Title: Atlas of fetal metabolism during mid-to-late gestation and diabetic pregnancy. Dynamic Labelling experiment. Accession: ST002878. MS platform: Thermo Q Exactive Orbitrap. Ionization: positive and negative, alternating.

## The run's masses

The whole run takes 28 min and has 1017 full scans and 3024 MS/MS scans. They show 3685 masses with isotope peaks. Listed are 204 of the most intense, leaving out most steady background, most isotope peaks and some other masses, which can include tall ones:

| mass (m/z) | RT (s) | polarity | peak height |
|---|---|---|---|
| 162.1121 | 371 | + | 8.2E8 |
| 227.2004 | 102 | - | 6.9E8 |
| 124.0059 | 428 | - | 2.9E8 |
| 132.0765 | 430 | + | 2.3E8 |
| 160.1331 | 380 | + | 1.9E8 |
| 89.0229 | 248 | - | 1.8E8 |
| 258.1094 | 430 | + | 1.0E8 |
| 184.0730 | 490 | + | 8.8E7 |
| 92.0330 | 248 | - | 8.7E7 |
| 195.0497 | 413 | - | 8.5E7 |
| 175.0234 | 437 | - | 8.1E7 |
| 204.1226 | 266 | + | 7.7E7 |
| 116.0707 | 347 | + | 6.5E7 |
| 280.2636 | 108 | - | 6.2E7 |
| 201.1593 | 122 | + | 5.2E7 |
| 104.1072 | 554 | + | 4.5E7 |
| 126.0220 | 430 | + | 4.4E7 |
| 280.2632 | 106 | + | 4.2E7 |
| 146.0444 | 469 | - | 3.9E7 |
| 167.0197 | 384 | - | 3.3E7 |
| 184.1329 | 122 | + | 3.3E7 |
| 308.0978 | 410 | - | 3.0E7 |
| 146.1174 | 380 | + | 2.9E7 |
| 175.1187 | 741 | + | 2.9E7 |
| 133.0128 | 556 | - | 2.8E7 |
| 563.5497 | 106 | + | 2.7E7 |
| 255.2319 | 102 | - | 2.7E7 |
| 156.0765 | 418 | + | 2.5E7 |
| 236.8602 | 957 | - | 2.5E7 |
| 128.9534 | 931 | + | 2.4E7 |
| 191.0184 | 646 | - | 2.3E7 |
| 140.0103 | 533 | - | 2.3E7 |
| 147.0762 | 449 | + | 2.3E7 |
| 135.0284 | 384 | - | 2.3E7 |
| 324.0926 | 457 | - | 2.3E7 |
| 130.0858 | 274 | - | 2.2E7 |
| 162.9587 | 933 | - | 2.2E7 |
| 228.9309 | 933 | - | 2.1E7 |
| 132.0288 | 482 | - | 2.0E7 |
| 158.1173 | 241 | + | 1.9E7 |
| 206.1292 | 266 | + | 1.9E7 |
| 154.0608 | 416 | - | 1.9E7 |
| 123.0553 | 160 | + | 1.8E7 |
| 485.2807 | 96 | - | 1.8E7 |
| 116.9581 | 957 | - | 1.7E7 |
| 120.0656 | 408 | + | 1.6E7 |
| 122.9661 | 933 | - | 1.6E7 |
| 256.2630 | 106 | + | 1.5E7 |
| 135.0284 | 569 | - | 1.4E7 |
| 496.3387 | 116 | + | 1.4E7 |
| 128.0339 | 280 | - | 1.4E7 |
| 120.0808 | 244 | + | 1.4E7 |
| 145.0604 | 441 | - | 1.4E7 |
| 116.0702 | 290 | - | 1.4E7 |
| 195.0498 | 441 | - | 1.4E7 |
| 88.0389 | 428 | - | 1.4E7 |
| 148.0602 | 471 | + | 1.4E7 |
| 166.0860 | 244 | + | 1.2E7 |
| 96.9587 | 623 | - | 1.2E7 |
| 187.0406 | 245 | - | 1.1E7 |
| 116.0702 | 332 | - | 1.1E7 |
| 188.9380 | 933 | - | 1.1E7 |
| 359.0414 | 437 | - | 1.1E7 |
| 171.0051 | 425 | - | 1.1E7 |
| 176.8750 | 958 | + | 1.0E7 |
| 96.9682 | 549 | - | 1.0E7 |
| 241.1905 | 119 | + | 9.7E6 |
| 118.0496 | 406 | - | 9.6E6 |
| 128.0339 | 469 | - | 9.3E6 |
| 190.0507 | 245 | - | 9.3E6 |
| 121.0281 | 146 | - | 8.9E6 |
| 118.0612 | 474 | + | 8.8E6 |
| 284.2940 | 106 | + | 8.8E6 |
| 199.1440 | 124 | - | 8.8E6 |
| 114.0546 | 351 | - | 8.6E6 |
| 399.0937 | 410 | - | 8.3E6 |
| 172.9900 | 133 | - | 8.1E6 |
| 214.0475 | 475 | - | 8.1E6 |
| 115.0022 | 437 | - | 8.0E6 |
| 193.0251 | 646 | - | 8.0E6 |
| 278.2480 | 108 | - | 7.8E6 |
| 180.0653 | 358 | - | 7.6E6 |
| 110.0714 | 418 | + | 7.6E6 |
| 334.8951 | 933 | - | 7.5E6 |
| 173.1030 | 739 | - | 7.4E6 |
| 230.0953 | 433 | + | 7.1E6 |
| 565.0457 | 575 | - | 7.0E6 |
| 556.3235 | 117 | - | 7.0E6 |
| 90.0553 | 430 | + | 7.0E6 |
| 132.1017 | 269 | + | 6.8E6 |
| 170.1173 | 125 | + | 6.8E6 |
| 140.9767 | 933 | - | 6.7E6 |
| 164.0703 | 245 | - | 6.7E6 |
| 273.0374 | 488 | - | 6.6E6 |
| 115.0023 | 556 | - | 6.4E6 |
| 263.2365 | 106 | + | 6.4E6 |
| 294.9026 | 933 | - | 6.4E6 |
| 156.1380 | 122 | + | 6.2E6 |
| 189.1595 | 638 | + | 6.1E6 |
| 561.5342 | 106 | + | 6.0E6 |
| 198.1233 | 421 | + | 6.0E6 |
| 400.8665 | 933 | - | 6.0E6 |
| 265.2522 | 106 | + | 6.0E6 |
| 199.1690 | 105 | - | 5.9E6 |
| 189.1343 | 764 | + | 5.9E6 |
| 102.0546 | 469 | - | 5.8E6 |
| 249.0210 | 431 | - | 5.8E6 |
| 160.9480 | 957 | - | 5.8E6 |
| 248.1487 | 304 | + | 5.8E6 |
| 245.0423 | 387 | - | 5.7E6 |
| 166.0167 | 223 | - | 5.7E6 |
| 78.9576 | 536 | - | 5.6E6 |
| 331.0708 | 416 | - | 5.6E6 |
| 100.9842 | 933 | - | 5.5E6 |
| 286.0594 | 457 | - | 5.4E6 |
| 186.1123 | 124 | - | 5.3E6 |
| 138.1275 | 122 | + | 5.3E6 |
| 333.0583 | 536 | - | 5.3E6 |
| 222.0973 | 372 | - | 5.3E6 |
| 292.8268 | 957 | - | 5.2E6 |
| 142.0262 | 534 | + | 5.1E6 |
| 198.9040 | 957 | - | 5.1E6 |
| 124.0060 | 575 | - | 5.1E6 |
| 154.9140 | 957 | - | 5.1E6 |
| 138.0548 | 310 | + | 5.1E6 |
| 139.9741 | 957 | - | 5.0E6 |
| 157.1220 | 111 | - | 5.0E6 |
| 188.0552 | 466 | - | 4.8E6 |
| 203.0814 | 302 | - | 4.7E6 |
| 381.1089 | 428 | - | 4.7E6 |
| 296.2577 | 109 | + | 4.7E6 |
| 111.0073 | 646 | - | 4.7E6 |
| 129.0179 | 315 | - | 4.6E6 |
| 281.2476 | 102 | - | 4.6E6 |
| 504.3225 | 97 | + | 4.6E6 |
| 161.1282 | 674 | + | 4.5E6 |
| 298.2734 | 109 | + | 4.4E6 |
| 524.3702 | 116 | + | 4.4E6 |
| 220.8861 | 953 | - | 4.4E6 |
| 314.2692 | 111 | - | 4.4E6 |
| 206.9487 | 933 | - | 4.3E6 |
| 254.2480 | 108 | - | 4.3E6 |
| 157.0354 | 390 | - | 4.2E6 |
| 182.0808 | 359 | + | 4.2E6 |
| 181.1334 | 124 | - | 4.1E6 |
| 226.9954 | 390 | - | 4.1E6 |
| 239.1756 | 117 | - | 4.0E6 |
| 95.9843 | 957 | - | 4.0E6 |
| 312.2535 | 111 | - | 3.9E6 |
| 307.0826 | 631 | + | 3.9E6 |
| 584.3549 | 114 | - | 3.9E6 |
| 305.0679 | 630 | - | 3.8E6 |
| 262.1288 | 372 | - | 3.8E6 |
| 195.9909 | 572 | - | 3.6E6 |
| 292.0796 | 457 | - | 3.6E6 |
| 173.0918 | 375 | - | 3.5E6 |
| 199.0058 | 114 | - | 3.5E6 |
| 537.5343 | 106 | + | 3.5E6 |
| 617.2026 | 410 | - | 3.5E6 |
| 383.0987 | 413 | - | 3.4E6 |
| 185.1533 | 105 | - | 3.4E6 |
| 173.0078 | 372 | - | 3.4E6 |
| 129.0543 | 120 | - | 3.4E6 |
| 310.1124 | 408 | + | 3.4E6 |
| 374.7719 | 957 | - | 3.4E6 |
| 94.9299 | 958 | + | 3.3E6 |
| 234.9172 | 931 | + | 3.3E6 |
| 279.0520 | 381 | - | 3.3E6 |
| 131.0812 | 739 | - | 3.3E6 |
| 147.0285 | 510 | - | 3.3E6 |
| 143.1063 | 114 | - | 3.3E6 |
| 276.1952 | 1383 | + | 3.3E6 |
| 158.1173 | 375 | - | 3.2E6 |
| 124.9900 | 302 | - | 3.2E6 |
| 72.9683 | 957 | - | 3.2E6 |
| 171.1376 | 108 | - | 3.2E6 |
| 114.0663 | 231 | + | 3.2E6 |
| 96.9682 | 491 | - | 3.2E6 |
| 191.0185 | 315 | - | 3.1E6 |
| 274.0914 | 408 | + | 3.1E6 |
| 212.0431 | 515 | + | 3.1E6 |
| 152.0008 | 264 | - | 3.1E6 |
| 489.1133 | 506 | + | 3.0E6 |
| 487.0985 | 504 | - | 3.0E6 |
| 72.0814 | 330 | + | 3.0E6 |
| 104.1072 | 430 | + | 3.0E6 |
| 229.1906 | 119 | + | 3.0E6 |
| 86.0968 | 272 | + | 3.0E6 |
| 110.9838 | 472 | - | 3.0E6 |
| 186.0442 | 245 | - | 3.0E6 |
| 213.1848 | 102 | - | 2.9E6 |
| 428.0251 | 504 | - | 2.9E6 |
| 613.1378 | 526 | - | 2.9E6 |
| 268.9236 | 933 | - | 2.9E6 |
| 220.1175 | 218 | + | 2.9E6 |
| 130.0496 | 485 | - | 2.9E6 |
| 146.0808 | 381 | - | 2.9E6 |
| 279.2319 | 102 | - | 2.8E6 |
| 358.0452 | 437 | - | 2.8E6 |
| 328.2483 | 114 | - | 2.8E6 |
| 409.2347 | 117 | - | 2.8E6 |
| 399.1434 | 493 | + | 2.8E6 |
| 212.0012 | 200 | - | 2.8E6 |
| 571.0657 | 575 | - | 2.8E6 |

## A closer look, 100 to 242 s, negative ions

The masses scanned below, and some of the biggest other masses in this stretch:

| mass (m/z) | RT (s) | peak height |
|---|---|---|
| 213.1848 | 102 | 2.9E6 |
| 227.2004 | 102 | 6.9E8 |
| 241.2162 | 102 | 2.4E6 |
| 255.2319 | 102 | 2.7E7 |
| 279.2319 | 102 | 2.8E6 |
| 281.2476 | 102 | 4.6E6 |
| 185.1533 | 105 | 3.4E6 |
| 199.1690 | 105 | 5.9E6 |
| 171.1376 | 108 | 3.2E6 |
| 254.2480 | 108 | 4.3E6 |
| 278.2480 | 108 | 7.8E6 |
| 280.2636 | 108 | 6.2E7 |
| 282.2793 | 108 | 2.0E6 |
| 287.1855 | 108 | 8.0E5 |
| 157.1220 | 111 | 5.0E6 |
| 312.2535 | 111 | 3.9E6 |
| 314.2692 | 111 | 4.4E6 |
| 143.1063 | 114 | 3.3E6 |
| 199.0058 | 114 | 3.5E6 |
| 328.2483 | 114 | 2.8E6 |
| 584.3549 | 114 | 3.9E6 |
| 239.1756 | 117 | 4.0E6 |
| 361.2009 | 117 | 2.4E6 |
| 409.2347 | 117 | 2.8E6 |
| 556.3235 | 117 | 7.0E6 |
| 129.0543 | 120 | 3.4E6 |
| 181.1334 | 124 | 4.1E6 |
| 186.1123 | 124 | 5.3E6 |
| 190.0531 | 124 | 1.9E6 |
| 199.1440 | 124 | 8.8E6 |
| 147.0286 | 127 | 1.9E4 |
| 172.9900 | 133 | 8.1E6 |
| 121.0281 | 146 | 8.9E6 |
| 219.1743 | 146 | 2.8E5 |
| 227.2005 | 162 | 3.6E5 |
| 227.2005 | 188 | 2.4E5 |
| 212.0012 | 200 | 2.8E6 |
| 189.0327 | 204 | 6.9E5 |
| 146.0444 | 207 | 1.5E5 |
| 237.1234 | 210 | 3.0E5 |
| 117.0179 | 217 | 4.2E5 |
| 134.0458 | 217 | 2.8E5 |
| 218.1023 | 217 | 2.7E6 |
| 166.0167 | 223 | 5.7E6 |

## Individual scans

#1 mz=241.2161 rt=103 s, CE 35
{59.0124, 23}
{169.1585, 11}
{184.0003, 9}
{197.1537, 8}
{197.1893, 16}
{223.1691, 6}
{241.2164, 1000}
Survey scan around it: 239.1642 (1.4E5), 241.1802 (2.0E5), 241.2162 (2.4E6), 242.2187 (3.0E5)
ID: Ion C15H29O2-, likely [M-H]- of C15H30O2; structure open.

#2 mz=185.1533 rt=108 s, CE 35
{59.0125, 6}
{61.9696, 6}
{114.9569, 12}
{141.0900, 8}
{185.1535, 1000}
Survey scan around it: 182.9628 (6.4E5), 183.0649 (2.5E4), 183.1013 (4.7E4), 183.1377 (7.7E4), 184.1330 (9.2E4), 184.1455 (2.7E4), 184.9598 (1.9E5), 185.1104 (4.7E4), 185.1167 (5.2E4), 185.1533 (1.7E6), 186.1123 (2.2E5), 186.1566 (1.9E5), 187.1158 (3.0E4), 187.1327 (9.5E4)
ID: Ion formula probably C11H21O2-.

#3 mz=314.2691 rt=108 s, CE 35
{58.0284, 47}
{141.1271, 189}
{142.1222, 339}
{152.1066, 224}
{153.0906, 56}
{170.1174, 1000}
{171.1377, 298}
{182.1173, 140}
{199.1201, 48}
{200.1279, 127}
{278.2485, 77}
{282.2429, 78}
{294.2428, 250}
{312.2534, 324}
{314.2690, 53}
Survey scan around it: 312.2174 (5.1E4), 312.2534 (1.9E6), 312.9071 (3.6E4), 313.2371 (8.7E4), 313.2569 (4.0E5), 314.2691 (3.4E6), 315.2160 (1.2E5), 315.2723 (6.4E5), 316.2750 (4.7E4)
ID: The ion is C18H36NO3-.

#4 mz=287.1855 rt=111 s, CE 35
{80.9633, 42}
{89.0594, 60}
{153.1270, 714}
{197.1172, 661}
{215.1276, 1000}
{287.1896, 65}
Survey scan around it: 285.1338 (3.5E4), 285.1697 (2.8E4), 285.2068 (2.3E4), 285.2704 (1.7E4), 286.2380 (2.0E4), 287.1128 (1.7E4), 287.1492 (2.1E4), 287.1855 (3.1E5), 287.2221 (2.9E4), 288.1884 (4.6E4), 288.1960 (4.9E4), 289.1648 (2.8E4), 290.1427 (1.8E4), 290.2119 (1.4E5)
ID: Ion formula probably C15H27O5-.

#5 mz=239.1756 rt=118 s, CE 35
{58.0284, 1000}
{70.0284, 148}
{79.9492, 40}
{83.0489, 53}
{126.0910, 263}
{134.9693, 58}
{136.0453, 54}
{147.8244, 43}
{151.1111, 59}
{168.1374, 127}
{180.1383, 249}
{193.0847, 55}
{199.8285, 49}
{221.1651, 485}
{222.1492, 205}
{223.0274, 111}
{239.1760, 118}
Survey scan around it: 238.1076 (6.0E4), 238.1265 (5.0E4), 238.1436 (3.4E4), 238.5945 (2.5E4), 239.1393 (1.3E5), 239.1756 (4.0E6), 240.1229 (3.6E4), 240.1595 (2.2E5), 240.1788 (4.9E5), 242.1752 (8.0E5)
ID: Ion formula probably C13H23N2O2-.

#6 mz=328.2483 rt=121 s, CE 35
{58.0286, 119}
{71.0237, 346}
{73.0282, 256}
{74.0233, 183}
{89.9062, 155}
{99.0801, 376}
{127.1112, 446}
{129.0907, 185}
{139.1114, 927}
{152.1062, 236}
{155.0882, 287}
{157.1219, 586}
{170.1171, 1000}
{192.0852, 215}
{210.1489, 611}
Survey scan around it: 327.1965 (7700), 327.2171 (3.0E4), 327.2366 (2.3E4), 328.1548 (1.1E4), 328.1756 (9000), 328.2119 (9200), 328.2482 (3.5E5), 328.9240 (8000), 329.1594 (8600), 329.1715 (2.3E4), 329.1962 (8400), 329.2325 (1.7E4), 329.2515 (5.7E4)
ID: The ion is C18H34NO4-.

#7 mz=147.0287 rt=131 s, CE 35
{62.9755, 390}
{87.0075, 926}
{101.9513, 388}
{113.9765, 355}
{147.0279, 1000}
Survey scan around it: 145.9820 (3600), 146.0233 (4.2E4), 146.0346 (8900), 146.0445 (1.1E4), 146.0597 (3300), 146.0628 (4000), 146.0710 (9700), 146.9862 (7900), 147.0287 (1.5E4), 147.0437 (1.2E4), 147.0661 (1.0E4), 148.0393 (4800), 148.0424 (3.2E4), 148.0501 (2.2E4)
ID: Likely inorganic or metal-containing ion. The spectrum may be mixed.

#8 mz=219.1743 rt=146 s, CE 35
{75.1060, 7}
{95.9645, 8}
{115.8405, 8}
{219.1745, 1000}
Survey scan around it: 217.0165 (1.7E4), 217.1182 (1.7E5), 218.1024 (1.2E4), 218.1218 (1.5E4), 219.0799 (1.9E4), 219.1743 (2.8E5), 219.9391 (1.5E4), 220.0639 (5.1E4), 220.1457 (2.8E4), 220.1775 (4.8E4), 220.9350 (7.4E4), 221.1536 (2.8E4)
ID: Ion formula probably C15H23O-.

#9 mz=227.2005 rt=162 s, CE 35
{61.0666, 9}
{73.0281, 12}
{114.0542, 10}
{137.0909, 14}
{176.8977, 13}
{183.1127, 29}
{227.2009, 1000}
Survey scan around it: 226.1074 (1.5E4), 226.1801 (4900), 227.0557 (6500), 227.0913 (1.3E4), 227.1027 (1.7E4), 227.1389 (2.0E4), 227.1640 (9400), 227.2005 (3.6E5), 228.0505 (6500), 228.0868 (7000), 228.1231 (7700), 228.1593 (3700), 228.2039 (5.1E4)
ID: Ion formula probably C14H27O2-.

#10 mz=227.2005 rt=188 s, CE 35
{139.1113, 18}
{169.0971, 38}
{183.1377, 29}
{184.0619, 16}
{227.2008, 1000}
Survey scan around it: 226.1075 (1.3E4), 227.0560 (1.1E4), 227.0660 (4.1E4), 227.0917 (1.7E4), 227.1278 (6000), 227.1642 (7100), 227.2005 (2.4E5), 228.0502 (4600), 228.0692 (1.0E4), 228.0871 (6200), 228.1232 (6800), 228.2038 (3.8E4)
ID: Ion C14H27O2-, likely [M-H]- of C14H28O2; structure open.

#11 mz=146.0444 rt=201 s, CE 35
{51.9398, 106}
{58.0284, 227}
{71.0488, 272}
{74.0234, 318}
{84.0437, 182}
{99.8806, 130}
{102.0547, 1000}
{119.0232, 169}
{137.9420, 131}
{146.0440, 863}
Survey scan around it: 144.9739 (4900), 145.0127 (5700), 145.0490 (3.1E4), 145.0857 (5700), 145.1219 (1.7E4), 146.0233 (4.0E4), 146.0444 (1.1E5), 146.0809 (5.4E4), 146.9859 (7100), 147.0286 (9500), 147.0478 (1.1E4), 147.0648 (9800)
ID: The ion is C5H8NO4-. The spectrum may be mixed.

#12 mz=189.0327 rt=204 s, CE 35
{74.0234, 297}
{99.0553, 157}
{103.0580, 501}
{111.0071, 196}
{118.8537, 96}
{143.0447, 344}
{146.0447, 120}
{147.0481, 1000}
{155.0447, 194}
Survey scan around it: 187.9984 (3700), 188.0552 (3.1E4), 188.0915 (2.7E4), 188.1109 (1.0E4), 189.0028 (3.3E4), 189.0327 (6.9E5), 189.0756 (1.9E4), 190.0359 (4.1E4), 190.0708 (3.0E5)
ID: The ion is C6H9N2O3S-. A better scan would help confirm this. Much of the strong signal is not assigned to this ion.

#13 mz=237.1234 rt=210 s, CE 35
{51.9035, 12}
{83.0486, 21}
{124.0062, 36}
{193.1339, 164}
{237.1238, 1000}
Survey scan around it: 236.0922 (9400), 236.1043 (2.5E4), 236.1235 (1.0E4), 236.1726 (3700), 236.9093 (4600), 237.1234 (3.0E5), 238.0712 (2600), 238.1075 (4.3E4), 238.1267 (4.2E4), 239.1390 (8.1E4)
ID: Ion formula probably C12H17N2O3-.
Peak formulas, by exact mass: 237.1238: precursor; 193.1339: C11H17N2O-

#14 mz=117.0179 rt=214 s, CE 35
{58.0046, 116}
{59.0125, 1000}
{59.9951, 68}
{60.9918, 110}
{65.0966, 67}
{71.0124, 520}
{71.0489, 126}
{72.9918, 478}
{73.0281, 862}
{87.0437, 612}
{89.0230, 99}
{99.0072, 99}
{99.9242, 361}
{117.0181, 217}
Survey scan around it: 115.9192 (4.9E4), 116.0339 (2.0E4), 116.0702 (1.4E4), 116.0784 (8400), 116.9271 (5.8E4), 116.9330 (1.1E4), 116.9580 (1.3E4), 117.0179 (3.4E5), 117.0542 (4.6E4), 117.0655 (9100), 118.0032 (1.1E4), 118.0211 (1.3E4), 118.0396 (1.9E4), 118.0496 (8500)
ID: Likely inorganic or metal-containing ion. A better scan would help confirm this.

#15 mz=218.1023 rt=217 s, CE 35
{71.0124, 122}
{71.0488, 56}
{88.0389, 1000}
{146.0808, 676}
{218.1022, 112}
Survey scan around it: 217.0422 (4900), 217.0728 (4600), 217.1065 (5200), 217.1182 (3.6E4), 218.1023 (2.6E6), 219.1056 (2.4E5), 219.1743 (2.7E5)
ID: Best structure, with high confidence: pantothenic acid, CC(C)(CO)C(O)C(=O)NCCC(=O)O (C9H17NO5, [M-H]-).

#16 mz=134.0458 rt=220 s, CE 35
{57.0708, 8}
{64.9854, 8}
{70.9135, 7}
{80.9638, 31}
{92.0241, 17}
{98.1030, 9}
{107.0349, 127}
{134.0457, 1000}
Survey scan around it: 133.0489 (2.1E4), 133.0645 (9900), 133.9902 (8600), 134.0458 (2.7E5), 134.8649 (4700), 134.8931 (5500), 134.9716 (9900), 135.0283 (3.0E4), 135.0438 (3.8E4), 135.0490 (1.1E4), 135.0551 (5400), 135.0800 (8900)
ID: Losses from the precursor: HCN to 107.0349. Fragments with one fitting formula: 107.0349 C3H7O4-. Tentative formulas, best first: C4H8NO4- 0.30. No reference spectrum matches.

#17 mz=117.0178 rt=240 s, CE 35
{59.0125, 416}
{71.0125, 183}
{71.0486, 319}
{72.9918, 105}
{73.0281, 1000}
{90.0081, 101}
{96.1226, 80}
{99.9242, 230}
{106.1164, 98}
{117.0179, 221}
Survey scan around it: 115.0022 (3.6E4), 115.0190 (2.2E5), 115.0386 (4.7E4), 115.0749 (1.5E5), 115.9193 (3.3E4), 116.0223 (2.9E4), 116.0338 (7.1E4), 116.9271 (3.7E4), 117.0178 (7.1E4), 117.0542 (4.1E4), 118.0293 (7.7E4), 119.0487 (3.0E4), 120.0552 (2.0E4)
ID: Losses from the precursor: CO2 to 73.0281. Formula: undetermined. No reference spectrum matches. The spectrum may be mixed.

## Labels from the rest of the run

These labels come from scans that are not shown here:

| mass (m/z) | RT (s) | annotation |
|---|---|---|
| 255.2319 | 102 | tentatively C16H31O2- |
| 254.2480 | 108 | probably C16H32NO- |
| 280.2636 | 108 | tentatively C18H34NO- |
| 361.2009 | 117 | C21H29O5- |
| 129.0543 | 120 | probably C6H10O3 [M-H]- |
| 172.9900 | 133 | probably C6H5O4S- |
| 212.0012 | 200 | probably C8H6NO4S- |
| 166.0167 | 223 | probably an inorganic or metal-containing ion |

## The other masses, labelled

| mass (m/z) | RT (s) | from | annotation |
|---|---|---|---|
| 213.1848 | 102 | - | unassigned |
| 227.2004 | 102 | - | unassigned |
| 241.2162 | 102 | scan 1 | probably C15H30O2 [M-H]- |
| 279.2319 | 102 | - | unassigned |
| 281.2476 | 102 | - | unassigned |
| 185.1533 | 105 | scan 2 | tentatively C11H21O2- |
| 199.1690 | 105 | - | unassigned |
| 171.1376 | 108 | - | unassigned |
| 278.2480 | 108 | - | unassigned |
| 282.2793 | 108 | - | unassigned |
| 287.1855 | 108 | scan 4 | tentatively C15H27O5- |
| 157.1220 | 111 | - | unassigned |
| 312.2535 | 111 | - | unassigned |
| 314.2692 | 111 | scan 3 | probably C18H36NO3- |
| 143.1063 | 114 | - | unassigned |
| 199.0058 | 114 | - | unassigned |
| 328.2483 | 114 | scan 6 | probably C18H34NO4- |
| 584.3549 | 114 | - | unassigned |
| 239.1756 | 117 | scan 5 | tentatively C13H23N2O2- |
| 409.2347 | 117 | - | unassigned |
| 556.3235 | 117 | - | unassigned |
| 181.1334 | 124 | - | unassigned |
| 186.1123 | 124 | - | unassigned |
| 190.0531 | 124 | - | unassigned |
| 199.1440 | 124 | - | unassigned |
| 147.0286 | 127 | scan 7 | probably an inorganic or metal-containing ion |
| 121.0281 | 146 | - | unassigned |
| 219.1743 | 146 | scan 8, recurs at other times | tentatively C15H23O- (perhaps background, or a peak's tail) |
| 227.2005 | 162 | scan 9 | tentatively C14H27O2- |
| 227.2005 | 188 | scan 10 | probably C14H28O2 [M-H]- |
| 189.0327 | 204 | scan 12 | probably C6H9N2O3S- (the spectrum may be mixed) |
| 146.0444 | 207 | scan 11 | probably C5H8NO4- (the spectrum may be mixed) |
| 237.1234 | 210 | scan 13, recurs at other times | tentatively C12H17N2O3- (perhaps background, or a peak's tail) |
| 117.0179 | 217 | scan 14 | probably an inorganic or metal-containing ion |
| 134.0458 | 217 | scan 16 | unassigned |
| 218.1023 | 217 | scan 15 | likely pantothenic acid, C9H17NO5 [M-H]- |